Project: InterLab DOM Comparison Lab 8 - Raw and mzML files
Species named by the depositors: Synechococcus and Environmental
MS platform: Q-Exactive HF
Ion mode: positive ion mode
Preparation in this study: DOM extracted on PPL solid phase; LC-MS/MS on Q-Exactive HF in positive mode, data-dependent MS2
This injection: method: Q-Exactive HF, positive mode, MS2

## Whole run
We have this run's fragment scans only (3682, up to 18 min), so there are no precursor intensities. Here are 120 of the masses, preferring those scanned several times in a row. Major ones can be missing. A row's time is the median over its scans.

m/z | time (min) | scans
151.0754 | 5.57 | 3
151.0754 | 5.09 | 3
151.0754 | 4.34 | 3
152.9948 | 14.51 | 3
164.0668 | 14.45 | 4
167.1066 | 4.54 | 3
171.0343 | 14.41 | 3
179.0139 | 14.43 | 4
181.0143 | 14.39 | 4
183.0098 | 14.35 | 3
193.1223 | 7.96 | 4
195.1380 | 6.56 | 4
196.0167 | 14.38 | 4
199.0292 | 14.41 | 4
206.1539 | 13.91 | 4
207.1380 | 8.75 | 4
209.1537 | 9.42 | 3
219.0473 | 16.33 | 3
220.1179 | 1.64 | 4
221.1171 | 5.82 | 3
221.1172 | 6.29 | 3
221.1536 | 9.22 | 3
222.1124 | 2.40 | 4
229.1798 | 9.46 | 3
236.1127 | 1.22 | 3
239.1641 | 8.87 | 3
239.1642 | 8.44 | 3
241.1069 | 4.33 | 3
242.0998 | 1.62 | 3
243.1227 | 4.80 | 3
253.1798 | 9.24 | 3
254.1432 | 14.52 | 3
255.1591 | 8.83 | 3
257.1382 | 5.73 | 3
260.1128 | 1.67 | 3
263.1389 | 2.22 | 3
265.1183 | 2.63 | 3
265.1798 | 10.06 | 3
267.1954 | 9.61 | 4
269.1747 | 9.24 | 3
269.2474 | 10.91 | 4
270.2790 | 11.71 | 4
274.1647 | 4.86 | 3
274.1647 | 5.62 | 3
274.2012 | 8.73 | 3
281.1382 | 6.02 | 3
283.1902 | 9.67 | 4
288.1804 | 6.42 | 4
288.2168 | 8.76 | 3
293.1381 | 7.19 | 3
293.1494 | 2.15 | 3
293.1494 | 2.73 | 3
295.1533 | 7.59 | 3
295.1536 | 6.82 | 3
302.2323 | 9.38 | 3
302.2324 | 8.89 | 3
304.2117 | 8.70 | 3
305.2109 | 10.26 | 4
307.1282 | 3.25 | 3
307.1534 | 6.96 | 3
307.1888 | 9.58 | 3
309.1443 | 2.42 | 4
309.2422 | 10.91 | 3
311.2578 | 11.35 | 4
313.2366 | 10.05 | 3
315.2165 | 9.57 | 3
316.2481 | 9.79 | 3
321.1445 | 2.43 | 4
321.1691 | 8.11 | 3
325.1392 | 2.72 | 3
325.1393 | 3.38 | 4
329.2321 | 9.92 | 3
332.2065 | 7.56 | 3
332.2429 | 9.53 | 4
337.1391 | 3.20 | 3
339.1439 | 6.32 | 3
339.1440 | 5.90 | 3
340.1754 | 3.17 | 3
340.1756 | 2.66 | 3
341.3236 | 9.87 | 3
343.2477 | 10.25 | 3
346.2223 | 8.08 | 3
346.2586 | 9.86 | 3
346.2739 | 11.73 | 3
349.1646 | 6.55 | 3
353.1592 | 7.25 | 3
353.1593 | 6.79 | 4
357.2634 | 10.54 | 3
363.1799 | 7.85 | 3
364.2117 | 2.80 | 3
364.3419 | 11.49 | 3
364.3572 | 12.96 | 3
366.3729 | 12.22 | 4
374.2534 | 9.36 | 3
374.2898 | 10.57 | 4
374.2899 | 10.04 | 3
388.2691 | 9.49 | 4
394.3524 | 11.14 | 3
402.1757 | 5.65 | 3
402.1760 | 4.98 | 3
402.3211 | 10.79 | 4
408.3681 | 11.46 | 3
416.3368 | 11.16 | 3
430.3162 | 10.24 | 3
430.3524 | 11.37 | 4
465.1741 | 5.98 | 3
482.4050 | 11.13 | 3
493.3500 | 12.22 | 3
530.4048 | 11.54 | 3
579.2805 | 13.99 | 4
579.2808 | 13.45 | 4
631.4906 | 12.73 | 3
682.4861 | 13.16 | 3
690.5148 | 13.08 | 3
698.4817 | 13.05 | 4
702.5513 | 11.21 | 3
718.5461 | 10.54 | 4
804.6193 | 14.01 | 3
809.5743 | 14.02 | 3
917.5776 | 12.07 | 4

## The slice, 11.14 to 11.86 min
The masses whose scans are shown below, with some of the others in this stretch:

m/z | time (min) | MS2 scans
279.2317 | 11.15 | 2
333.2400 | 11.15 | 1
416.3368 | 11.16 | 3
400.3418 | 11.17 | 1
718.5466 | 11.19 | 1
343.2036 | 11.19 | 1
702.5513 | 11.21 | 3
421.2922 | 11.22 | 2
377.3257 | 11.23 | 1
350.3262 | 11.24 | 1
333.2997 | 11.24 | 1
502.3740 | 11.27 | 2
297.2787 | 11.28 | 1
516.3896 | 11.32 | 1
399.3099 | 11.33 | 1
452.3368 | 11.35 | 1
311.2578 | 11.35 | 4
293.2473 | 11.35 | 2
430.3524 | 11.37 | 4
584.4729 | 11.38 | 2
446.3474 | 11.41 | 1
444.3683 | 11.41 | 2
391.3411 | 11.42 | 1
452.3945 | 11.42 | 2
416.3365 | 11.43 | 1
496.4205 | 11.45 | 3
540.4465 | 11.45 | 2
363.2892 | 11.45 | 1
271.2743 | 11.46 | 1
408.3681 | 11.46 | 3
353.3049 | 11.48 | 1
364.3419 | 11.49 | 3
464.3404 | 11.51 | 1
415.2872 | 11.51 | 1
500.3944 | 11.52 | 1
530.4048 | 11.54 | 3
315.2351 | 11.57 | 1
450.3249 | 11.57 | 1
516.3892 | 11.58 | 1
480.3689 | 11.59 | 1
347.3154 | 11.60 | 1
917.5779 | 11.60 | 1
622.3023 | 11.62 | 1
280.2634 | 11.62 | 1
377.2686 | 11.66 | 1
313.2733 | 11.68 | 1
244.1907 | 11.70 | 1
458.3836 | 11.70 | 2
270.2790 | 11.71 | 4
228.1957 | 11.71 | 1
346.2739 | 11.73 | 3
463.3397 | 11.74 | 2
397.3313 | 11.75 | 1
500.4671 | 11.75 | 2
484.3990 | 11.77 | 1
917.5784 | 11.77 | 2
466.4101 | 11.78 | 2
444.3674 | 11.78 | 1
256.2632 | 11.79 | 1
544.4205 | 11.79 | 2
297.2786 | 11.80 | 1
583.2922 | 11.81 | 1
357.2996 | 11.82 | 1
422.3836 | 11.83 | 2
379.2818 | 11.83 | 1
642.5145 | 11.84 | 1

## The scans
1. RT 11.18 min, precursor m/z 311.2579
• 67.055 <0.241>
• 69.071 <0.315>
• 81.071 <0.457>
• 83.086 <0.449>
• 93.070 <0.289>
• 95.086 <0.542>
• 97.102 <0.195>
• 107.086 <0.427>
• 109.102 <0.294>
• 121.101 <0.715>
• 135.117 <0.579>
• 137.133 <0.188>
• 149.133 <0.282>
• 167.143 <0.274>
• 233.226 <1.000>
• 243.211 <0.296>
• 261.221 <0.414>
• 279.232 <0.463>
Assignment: Ion formula C19H35O3+; adduct and structure open.
Assigned peaks: 279.232: C18H31O2+ loss of CH4O; 261.221: C18H29O+; 243.211: C18H27+; 233.226: C17H29+ loss of C2H6O3; 167.143: C11H19O+ loss of C8H16O2; 149.133: C11H17+ loss of C8H18O3; 137.133: C10H17+ loss of C9H18O3; 135.117: C10H15+ loss of C9H20O3; 121.101: C9H13+ loss of C10H22O3; 109.102: C8H13+; 107.086: C8H11+; 97.102: C7H13+; 95.086: C7H11+; 93.070: C7H9+; 83.086: C6H11+; 81.071: C6H9+; 69.071: C5H9+; 67.055: C5H7+

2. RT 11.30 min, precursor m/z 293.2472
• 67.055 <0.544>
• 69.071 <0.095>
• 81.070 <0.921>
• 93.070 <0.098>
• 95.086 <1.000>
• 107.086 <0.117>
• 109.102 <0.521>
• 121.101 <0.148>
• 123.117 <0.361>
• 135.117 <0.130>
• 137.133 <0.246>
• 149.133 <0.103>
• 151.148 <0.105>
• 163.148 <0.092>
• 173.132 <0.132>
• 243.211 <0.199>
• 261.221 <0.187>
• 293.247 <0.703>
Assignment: Ion formula C19H33O2+; adduct and structure open. Likely class: Fatty Acyls.
Assigned peaks: 293.247: C19H33O2+ (precursor); 261.221: C18H29O+ loss of CH4O; 243.211: C18H27+; 163.148: C12H19+ loss of C7H14O2; 151.148: C11H19+ loss of C8H14O2; 149.133: C11H17+ loss of C8H16O2; 137.133: C10H17+ loss of C9H16O2; 135.117: C10H15+ loss of C9H18O2; 123.117: C9H15+ loss of C10H18O2; 121.101: C9H13+ loss of C10H20O2; 109.102: C8H13+ loss of C11H20O2; 107.086: C8H11+ loss of C11H22O2; 95.086: C7H11+ loss of C12H22O2; 93.070: C7H9+; 81.070: C6H9+; 69.071: C5H9+; 67.055: C5H7+

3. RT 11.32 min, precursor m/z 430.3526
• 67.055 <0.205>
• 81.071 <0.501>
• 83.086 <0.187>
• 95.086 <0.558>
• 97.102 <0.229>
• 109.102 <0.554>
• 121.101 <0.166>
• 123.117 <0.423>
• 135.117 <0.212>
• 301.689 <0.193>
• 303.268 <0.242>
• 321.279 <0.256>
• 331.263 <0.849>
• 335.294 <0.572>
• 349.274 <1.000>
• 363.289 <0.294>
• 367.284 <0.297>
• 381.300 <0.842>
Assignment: Ion C24H48NO5+, likely [M+NH4]+ of C24H44O5; structure open.
Assigned peaks: 381.300: C23H41O4+; 367.284: C22H39O4+; 349.274: C22H37O3+; 335.294: C22H39O2+; 331.263: C22H35O2+; 321.279: C21H37O2+; 303.268: C21H35O+; 135.117: C10H15+; 123.117: C9H15+; 121.101: C9H13+; 109.102: C8H13+; 97.102: C7H13+; 95.086: C7H11+; 83.086: C6H11+; 81.071: C6H9+; 67.055: C5H7+

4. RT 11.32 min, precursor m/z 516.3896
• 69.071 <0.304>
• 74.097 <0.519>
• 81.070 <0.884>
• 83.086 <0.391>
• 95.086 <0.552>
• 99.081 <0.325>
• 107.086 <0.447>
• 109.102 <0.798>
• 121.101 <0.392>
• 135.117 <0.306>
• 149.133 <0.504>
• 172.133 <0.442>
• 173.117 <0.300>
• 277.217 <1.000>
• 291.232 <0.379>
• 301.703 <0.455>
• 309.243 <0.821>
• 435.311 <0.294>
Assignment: Ion formula C28H54NO7+; adduct and structure open.
Assigned peaks: 435.311: C26H43O5+; 309.243: C19H33O3+; 277.217: C18H29O2+; 173.117: C9H17O3+; 172.133: C9H18NO2+; 149.133: C11H17+; 135.117: C10H15+; 121.101: C9H13+; 109.102: C8H13+; 107.086: C8H11+; 99.081: C6H11O+; 95.086: C7H11+; 83.086: C6H11+; 81.070: C6H9+; 69.071: C5H9+

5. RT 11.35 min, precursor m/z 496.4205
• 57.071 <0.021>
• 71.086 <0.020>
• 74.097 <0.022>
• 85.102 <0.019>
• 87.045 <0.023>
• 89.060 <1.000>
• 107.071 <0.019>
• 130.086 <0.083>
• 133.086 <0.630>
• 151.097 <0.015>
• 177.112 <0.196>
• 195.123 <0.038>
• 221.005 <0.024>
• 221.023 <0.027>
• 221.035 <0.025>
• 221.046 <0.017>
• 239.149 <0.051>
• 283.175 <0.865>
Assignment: Ion C26H58NO7+, likely [M+NH4]+ of C26H54O7; structure open.
Assigned peaks: 283.175: C12H27O7+; 239.149: C10H23O6+

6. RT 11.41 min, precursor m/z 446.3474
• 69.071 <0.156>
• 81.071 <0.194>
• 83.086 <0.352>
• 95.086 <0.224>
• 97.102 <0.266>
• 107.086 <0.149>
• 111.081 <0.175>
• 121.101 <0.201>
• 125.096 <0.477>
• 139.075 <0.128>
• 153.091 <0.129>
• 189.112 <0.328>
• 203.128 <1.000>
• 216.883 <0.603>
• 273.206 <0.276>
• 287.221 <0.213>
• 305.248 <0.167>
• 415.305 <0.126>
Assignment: Ion C24H48NO6+, likely [M+NH4]+ of C24H44O6; structure open. Likely class: Fatty Acyls.
Assigned peaks: 415.305: C23H43O6+ loss of CH5N; 273.206: C15H29O4+ loss of C9H19NO2; 203.128: C10H19O4+; 189.112: C9H17O4+; 153.091: C9H13O2+; 139.075: C8H11O2+; 125.096: C8H13O+; 121.101: C9H13+; 111.081: C7H11O+; 107.086: C8H11+; 97.102: C7H13+; 95.086: C7H11+; 83.086: C6H11+; 81.071: C6H9+; 69.071: C5H9+
Possible structures for C24H44O6 [M+NH4]+ (probability): O=C(O)CCCCCCCCCCCCCOC(=O)CCCCCCCCC(=O)O (in silico), p=12%; other, p=88%

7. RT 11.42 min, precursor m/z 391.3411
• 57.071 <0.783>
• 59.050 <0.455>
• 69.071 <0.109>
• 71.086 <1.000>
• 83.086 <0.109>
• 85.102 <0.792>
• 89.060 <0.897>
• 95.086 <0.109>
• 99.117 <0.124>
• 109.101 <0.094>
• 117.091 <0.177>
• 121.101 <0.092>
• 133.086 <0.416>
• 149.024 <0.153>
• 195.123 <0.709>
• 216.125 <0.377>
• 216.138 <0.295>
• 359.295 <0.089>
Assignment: [M+H]+ of C22H46O5; a weak lead is 2-[2-[2-(2-tetradecoxyethoxy)ethoxy]ethoxy]ethanol, CCCCCCCCCCCCCCOCCOCCOCCOCCO or something close to it. Likely class: Organooxygen compounds.
Assigned peaks: 195.123: C8H19O5+ loss of C14H28; 121.101: C9H13+; 117.091: C6H13O2+; 109.101: C8H13+; 99.117: C7H15+; 95.086: C7H11+; 85.102: C6H13+; 83.086: C6H11+; 71.086: C5H11+; 69.071: C5H9+; 59.050: C3H7O+; 57.071: C4H9+

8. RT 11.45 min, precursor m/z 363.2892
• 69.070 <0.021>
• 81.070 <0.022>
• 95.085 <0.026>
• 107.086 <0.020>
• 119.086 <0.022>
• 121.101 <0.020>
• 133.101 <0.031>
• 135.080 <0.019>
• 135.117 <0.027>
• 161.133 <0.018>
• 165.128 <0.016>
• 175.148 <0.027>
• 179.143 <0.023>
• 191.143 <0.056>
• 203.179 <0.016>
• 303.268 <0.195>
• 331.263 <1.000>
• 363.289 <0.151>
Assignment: Ion formula C23H39O3+; adduct and structure open.
Assigned peaks: 363.289: C23H39O3+ (precursor); 331.263: C22H35O2+ loss of CH4O; 303.268: C21H35O+ loss of C2H4O2; 191.143: C13H19O+ loss of C10H20O2

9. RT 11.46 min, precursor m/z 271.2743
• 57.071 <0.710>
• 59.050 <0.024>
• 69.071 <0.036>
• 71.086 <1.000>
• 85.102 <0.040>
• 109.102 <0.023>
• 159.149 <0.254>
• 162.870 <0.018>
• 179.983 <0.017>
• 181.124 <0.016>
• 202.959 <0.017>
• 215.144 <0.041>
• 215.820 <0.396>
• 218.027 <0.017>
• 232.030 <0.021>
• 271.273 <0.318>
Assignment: Ion C16H35N2O+, likely [M+H]+ of C16H34N2O; structure open. Likely class: Organonitrogen compounds.
Assigned peaks: 271.273: C16H35N2O+ (precursor); 159.149: C8H19N2O+ loss of C8H16; 85.102: C6H13+ loss of C10H22N2O; 71.086: C5H11+; 57.071: C4H9+
Possible structures for C16H34N2O [M+H]+ (probability): N,N-dioctylnitrous amide, CCCCCCCCN(CCCCCCCC)N=O, p=39%; N,N-bis(2-ethylhexyl)nitrous amide, CCCCC(CC)CN(CC(CC)CCCC)N=O, p=11%; other, p=50%

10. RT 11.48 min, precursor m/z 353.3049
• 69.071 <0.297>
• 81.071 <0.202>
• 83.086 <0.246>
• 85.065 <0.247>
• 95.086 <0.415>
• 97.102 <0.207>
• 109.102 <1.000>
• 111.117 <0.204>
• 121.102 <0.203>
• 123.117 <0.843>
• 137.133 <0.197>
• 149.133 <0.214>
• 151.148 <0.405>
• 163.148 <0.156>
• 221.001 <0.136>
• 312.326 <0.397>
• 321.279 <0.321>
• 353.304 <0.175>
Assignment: Ion C22H41O3+, likely [M+H]+ of C22H40O3; structure open.
Assigned peaks: 353.304: C22H41O3+ (precursor); 321.279: C21H37O2+ loss of CH4O; 163.148: C12H19+ loss of C10H22O3; 151.148: C11H19+; 149.133: C11H17+; 137.133: C10H17+; 123.117: C9H15+; 121.102: C9H13+; 111.117: C8H15+; 109.102: C8H13+; 97.102: C7H13+; 95.086: C7H11+; 85.065: C5H9O+; 83.086: C6H11+; 81.071: C6H9+; 69.071: C5H9+

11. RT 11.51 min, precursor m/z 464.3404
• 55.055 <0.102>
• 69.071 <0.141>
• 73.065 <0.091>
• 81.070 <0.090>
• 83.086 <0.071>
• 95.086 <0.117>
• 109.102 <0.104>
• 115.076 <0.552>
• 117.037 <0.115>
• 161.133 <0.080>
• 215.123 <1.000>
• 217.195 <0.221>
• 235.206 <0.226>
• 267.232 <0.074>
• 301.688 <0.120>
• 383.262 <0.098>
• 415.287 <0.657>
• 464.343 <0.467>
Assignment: Ion C24H50NO5S+, likely [M+NH4]+ of C24H46O5S; structure open.

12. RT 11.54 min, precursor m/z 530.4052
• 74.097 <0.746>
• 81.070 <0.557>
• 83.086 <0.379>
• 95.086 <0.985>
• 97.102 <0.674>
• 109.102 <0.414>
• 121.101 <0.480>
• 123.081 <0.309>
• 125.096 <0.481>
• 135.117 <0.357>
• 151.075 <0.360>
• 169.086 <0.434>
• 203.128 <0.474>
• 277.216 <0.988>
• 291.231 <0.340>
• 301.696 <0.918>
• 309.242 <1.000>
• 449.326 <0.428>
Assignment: Best ion formula, uncertain: C29H56NO7+.
Assigned peaks: 449.326: C27H45O5+; 277.216: C18H29O2+; 203.128: C10H19O4+; 169.086: C9H13O3+; 151.075: C9H11O2+; 135.117: C10H15+; 125.096: C8H13O+; 123.081: C8H11O+; 121.101: C9H13+; 109.102: C8H13+; 97.102: C7H13+; 95.086: C7H11+; 83.086: C6H11+; 81.070: C6H9+; 74.097: C4H12N+

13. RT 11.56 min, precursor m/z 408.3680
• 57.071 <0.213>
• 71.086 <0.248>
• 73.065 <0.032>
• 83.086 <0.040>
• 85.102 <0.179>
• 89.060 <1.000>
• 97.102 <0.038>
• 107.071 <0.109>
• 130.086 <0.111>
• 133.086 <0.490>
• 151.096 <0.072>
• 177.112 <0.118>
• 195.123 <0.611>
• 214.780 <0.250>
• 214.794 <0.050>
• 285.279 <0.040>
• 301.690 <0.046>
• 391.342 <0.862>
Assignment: Elutes with scan 7, and the two masses fit one molecule, C22H46O5, as [M+H]+ there and [M+NH4]+ here. [M+NH4]+ of C22H46O5; a weak lead is 2-[2-[2-(2-tetradecoxyethoxy)ethoxy]ethoxy]ethanol, CCCCCCCCCCCCCCOCCOCCOCCOCCO or something close to it.
Assigned peaks: 391.342: C22H47O5+ loss of NH3; 195.123: C8H19O5+; 151.096: C6H15O4+; 107.071: C4H11O3+; 85.102: C6H13+; 83.086: C6H11+; 71.086: C5H11+; 57.071: C4H9+

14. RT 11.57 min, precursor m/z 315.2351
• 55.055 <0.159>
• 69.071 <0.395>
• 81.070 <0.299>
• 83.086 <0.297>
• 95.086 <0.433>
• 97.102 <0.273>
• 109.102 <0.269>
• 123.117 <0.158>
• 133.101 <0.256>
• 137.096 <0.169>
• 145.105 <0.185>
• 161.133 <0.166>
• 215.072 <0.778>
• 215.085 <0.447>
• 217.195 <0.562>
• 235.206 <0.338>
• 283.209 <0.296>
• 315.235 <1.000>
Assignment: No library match. No confident formula. Losses from the precursor: CH4O to 283.209. Low-mass fragments fit 123.117 C9H15+, 109.102 C8H13+, 97.102 C7H13+, 95.086 C7H11+, 83.086 C6H11+, 81.070 C6H9+.

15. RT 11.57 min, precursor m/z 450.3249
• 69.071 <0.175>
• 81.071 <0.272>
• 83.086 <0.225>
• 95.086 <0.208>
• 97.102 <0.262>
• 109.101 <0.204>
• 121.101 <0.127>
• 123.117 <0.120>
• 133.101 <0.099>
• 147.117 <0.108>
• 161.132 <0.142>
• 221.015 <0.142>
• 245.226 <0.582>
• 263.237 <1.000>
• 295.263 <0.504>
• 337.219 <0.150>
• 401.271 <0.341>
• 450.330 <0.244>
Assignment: Best ion formula, uncertain: C23H48NO5S+.
Assigned peaks: 450.330: C23H48NO5S+ (precursor); 337.219: C20H33O2S+; 295.263: C19H35O2+; 245.226: C18H29+; 161.132: C12H17+; 147.117: C11H15+; 133.101: C10H13+; 123.117: C9H15+; 121.101: C9H13+; 109.101: C8H13+; 97.102: C7H13+; 95.086: C7H11+; 83.086: C6H11+; 81.071: C6H9+; 69.071: C5H9+

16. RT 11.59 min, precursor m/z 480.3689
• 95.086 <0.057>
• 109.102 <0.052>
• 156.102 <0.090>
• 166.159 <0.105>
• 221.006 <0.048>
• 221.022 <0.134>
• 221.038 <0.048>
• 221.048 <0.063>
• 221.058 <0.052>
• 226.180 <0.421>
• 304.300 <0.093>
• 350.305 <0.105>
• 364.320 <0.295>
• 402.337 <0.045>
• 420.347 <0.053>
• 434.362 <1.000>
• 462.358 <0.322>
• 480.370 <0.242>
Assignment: Best ion formula, uncertain: C28H50NO5+.
Assigned peaks: 480.370: C28H50NO5+ (precursor); 462.358: C28H48NO4+ loss of H2O; 434.362: C27H48NO3+ loss of CH2O2; 420.347: C26H46NO3+ loss of C2H4O2; 402.337: C26H44NO2+ loss of C2H6O3; 350.305: C22H40NO2+ loss of C6H10O3; 304.300: C21H38N+ loss of C7H12O5; 226.180: C13H24NO2+; 166.159: C11H20N+; 156.102: C8H14NO2+; 109.102: C8H13+; 95.086: C7H11+

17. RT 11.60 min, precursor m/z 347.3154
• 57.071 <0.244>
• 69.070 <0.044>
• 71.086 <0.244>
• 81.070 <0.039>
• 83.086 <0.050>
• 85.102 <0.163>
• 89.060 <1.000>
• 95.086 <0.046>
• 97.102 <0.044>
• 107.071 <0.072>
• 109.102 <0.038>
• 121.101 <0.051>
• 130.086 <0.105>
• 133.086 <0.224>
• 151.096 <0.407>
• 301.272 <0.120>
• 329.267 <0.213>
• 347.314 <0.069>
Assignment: [M+H]+ of C20H42O4; a weak lead is 2-[2-(2-tetradecoxyethoxy)ethoxy]ethanol, CCCCCCCCCCCCCCOCCOCCOCCO or something close to it. Likely class: Organooxygen compounds.
Assigned peaks: 347.314: C20H43O4+ (precursor); 151.096: C6H15O4+ loss of C14H28; 121.101: C9H13+; 107.071: C4H11O3+; 97.102: C7H13+; 95.086: C7H11+; 85.102: C6H13+; 83.086: C6H11+; 71.086: C5H11+; 69.070: C5H9+; 57.071: C4H9+

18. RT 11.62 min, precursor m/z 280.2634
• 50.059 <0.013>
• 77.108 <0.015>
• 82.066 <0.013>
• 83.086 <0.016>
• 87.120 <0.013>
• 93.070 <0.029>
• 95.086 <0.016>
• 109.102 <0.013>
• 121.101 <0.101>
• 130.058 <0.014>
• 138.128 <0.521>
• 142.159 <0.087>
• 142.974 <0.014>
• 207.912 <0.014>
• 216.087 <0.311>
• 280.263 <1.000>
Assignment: Ion formula C18H34NO+; adduct and structure open.
Assigned peaks: 280.263: C18H34NO+ (precursor); 142.159: C9H20N+ loss of C9H14O; 138.128: C9H16N+ loss of C9H18O; 121.101: C9H13+ loss of C9H21NO; 93.070: C7H9+ loss of C11H25NO

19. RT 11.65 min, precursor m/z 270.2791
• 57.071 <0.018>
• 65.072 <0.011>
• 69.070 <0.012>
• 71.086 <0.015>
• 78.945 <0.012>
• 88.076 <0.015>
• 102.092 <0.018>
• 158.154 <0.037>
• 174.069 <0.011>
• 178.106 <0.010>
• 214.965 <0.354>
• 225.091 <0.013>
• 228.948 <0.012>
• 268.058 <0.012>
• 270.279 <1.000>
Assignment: Best ion formula, uncertain: C17H36NO+.

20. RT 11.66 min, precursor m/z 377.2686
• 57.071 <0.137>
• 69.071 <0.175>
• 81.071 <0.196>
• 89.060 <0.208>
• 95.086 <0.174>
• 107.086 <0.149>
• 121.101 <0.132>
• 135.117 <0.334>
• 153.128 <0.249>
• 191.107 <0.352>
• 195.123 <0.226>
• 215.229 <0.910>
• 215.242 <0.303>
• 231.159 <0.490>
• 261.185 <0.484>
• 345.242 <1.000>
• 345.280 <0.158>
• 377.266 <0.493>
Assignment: Ion C23H37O4+, likely [M+H]+ of C23H36O4; structure open.
Assigned peaks: 377.266: C23H37O4+ (precursor); 345.242: C22H33O3+ loss of CH4O; 261.185: C17H25O2+ loss of C6H12O2; 231.159: C12H23O4+ loss of C11H14; 191.107: C12H15O2+ loss of C11H22O2; 153.128: C10H17O+; 135.117: C10H15+; 121.101: C9H13+; 107.086: C8H11+; 95.086: C7H11+; 81.071: C6H9+; 69.071: C5H9+; 57.071: C4H9+

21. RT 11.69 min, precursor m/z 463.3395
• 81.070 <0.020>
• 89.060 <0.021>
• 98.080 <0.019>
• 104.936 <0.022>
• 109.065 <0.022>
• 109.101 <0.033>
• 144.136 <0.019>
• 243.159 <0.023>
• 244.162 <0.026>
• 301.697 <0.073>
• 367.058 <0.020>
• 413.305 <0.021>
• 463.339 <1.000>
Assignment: Ion formula C26H48NaO5+; adduct and structure open. This ion alone may not settle the call.

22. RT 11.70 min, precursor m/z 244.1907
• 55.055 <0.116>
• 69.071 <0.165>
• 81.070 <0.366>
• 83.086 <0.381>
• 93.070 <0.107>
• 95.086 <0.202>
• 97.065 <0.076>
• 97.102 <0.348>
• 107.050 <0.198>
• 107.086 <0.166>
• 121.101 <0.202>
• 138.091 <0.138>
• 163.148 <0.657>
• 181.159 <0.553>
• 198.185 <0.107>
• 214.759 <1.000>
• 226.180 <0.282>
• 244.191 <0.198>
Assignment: Ion C13H26NO3+, likely [M+H]+ of C13H25NO3; structure open. Likely class: Fatty Acyls.
Assigned peaks: 244.191: C13H26NO3+ (precursor); 226.180: C13H24NO2+ loss of H2O; 198.185: C12H24NO+ loss of CH2O2; 181.159: C12H21O+ loss of CH5NO2; 163.148: C12H19+; 121.101: C9H13+; 107.086: C8H11+; 107.050: C7H7O+; 97.102: C7H13+ loss of C6H13NO3; 97.065: C6H9O+ loss of C7H17NO2; 95.086: C7H11+ loss of C6H15NO3; 93.070: C7H9+; 83.086: C6H11+ loss of C7H15NO3; 81.070: C6H9+ loss of C7H17NO3; 69.071: C5H9+ loss of C8H17NO3; 55.055: C4H7+ loss of C9H19NO3
Possible structures for C13H25NO3 [M+H]+ (probability): 13-amino-13-oxotridecanoic acid, NC(=O)CCCCCCCCCCCC(=O)O (in silico), p=13%; other, p=87%

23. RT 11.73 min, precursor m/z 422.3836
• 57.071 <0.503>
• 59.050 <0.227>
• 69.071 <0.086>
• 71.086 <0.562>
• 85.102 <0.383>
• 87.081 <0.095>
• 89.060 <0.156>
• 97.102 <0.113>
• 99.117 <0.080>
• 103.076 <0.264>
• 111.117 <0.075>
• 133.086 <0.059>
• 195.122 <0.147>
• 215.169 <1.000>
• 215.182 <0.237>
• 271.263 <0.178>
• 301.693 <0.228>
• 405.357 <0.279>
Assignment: Ion C23H52NO5+, likely [M+NH4]+ of C23H48O5; structure open. Likely class: Organooxygen compounds.
Assigned peaks: 405.357: C23H49O5+ loss of NH3; 195.122: C8H19O5+; 111.117: C8H15+; 103.076: C5H11O2+; 99.117: C7H15+; 97.102: C7H13+; 87.081: C5H11O+; 85.102: C6H13+; 71.086: C5H11+; 69.071: C5H9+; 59.050: C3H7O+; 57.071: C4H9+

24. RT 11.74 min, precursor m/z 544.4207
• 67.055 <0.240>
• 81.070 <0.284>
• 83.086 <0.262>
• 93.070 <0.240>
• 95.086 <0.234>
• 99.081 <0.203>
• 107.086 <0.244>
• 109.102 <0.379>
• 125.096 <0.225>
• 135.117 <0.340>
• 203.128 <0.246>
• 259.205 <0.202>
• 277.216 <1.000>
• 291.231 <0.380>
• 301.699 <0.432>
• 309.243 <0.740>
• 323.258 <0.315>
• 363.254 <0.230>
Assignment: Best ion formula, uncertain: C30H58NO7+.
Assigned peaks: 323.258: C20H35O3+; 309.243: C19H33O3+; 277.216: C18H29O2+; 259.205: C18H27O+; 203.128: C10H19O4+; 135.117: C10H15+; 125.096: C8H13O+; 109.102: C8H13+; 107.086: C8H11+; 99.081: C6H11O+; 95.086: C7H11+; 93.070: C7H9+; 83.086: C6H11+; 81.070: C6H9+; 67.055: C5H7+

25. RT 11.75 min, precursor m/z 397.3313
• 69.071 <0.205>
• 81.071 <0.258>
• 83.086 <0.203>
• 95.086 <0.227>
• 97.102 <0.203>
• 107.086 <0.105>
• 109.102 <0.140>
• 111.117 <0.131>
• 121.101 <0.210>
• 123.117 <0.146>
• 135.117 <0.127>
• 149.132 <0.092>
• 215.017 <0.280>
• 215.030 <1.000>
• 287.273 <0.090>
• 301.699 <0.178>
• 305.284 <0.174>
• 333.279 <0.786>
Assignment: Ion C24H45O4+, likely [M+H]+ of C24H44O4; structure open.
Assigned peaks: 333.279: C22H37O2+; 305.284: C21H37O+ loss of C3H8O3; 149.132: C11H17+; 135.117: C10H15+; 123.117: C9H15+; 121.101: C9H13+; 111.117: C8H15+; 109.102: C8H13+; 107.086: C8H11+; 97.102: C7H13+; 95.086: C7H11+; 83.086: C6H11+; 81.071: C6H9+; 69.071: C5H9+

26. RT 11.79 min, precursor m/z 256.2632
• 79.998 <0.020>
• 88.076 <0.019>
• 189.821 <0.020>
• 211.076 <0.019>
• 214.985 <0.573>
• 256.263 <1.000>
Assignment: Best ion formula, uncertain: C16H34NO+. A better scan would help confirm this.

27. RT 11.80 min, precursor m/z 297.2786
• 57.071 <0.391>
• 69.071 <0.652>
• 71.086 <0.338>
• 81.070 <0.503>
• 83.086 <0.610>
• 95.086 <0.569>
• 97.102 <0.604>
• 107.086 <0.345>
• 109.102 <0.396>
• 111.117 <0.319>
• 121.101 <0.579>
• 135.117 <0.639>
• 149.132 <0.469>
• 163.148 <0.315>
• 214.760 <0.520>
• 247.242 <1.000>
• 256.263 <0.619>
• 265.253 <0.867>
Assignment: A weak lead: FA 18:1 methyl ester, C19H36O2, [M+H]+.
Assigned peaks: 265.253: C18H33O+ loss of CH4O; 247.242: C18H31+; 163.148: C12H19+; 149.132: C11H17+; 135.117: C10H15+; 121.101: C9H13+; 111.117: C8H15+ loss of C11H22O2; 109.102: C8H13+ loss of C11H24O2; 107.086: C8H11+; 97.102: C7H13+; 95.086: C7H11+; 83.086: C6H11+; 81.070: C6H9+; 71.086: C5H11+; 69.071: C5H9+; 57.071: C4H9+

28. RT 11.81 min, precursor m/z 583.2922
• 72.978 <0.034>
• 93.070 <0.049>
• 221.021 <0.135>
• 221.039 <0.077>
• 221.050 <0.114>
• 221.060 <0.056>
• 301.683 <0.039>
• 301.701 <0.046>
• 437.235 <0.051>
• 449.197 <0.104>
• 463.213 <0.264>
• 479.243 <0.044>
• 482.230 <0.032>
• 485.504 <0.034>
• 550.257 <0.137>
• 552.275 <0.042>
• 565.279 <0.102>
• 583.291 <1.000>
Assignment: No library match. No confident formula. Losses from the precursor: C6H10O4 to 437.235. Low-mass fragments fit 93.070 C7H9+.

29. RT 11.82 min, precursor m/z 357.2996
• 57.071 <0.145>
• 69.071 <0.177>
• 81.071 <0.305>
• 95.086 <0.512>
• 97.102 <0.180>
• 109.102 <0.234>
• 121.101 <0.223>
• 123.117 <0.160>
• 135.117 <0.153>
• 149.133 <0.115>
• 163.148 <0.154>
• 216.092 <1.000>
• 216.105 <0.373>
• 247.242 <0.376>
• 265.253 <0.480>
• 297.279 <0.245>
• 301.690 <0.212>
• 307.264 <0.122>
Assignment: Ion formula C21H41O4+; adduct and structure open. Likely class: Fatty Acyls.
Assigned peaks: 307.264: C20H35O2+; 297.279: C19H37O2+ loss of C2H4O2; 265.253: C18H33O+ loss of C3H8O3; 247.242: C18H31+; 163.148: C12H19+; 149.133: C11H17+; 135.117: C10H15+; 123.117: C9H15+; 121.101: C9H13+; 109.102: C8H13+; 97.102: C7H13+; 95.086: C7H11+; 81.071: C6H9+; 69.071: C5H9+; 57.071: C4H9+

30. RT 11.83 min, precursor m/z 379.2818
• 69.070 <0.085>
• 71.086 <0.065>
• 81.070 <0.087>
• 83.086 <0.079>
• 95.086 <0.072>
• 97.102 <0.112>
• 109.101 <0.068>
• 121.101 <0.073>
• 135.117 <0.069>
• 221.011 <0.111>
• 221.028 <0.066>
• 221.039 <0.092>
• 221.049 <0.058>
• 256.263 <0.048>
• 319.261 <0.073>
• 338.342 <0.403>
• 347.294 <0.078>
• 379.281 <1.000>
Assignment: Ion formula C21H40NaO4+; adduct and structure open. Likely class: Fatty Acyls. This ion alone may not settle the call.
Assigned peaks: 379.281: C21H40NaO4+ (precursor); 319.261: C19H36NaO2+ loss of C2H4O2; 135.117: C10H15+; 121.101: C9H13+; 109.101: C8H13+; 97.102: C7H13+; 95.086: C7H11+; 83.086: C6H11+; 81.070: C6H9+; 71.086: C5H11+; 69.070: C5H9+

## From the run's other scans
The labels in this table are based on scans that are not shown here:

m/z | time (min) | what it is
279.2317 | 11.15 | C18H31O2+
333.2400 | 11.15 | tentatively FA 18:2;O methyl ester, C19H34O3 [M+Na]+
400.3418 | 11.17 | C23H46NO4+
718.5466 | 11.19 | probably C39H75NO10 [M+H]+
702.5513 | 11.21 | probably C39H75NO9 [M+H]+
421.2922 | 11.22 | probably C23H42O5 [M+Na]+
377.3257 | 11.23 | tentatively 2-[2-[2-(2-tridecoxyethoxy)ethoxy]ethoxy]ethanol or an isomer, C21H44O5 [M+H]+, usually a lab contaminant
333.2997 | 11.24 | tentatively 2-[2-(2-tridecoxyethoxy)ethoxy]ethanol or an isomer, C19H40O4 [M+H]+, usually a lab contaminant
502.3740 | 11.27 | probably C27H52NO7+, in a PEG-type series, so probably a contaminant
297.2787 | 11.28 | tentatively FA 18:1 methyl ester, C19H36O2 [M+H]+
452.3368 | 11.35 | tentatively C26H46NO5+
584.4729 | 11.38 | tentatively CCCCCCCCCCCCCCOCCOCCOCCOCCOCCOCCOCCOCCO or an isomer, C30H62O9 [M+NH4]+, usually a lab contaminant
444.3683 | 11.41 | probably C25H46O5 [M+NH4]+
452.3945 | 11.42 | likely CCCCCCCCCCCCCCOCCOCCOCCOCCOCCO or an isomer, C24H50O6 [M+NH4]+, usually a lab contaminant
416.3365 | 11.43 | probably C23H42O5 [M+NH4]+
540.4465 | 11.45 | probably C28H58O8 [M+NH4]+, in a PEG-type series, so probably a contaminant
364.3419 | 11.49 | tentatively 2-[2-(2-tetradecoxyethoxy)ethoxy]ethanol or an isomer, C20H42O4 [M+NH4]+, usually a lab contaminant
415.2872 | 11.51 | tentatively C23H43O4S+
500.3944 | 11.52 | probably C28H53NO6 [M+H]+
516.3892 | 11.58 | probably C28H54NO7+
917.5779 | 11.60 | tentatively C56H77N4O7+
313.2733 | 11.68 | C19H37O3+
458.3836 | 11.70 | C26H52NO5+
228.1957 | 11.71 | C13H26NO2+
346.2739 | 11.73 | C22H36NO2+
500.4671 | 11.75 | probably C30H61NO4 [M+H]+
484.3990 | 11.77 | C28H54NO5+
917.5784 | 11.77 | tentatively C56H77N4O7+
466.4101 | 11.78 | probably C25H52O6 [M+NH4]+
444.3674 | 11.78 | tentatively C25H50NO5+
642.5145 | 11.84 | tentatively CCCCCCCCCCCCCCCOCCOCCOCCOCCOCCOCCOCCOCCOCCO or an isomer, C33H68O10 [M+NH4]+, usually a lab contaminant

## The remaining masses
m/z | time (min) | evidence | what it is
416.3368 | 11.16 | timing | probably [M+NH4]+ of the molecule that gives 421.2922 (C23H42O5)
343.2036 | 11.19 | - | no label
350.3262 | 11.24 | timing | probably [M+NH4]+ of the molecule that gives 333.2997 (tentatively 2-[2-(2-tridecoxyethoxy)ethoxy]ethanol or an isomer), usually a lab contaminant
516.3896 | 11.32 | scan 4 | C28H54NO7+
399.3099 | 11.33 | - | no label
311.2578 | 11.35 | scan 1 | C19H35O3+
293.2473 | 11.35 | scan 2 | C19H33O2+
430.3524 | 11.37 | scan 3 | probably C24H44O5 [M+NH4]+
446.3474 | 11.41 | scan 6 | probably C24H44O6 [M+NH4]+
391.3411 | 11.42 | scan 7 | tentatively 2-[2-[2-(2-tetradecoxyethoxy)ethoxy]ethoxy]ethanol or an isomer, C22H46O5 [M+H]+, usually a lab contaminant
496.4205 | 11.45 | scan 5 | probably C26H54O7 [M+NH4]+, in a PEG-type series, so probably a contaminant
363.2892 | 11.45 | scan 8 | C23H39O3+
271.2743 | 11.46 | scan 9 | probably C16H34N2O [M+H]+
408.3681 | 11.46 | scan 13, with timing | probably [M+NH4]+ of the molecule that gives 391.3411 (C22H46O5), usually a lab contaminant
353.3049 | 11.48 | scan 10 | probably C22H40O3 [M+H]+
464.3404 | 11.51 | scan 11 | probably C24H46O5S [M+NH4]+
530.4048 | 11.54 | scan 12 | tentatively C29H56NO7+
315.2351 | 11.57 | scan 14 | no label
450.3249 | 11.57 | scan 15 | tentatively C23H48NO5S+
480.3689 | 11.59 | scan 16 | tentatively C28H50NO5+
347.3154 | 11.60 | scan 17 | tentatively 2-[2-(2-tetradecoxyethoxy)ethoxy]ethanol or an isomer, C20H42O4 [M+H]+, usually a lab contaminant
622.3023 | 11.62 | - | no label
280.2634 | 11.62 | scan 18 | C18H34NO+
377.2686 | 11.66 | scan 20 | probably C23H36O4 [M+H]+
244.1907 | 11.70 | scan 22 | probably C13H25NO3 [M+H]+
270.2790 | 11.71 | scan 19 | tentatively C17H36NO+
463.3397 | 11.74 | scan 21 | probably C26H48NaO5+
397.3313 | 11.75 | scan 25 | probably C24H44O4 [M+H]+
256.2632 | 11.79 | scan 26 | tentatively C16H34NO+
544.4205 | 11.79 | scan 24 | tentatively C30H58NO7+
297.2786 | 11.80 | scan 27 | tentatively FA 18:1 methyl ester, C19H36O2 [M+H]+
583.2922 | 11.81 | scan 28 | no label
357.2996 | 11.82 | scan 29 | C21H41O4+
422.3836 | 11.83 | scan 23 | probably C23H48O5 [M+NH4]+
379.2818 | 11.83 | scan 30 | probably C21H40NaO4+

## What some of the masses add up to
- At 11.22 min, 2 masses probably come from one molecule, C23H42O5: 421.2922 [M+Na]+ and 416.3368 [M+NH4]+.
- At 11.24 min, 2 masses probably come from one molecule, tentatively 2-[2-(2-tridecoxyethoxy)ethoxy]ethanol or an isomer (C19H40O4), usually a lab contaminant: 333.2997 [M+H]+ and 350.3262 [M+NH4]+.
- At 11.42 min, 2 masses probably come from one molecule, tentatively 2-[2-[2-(2-tetradecoxyethoxy)ethoxy]ethoxy]ethanol or an isomer (C22H46O5), usually a lab contaminant: 391.3411 [M+H]+ and 408.3681 [M+NH4]+.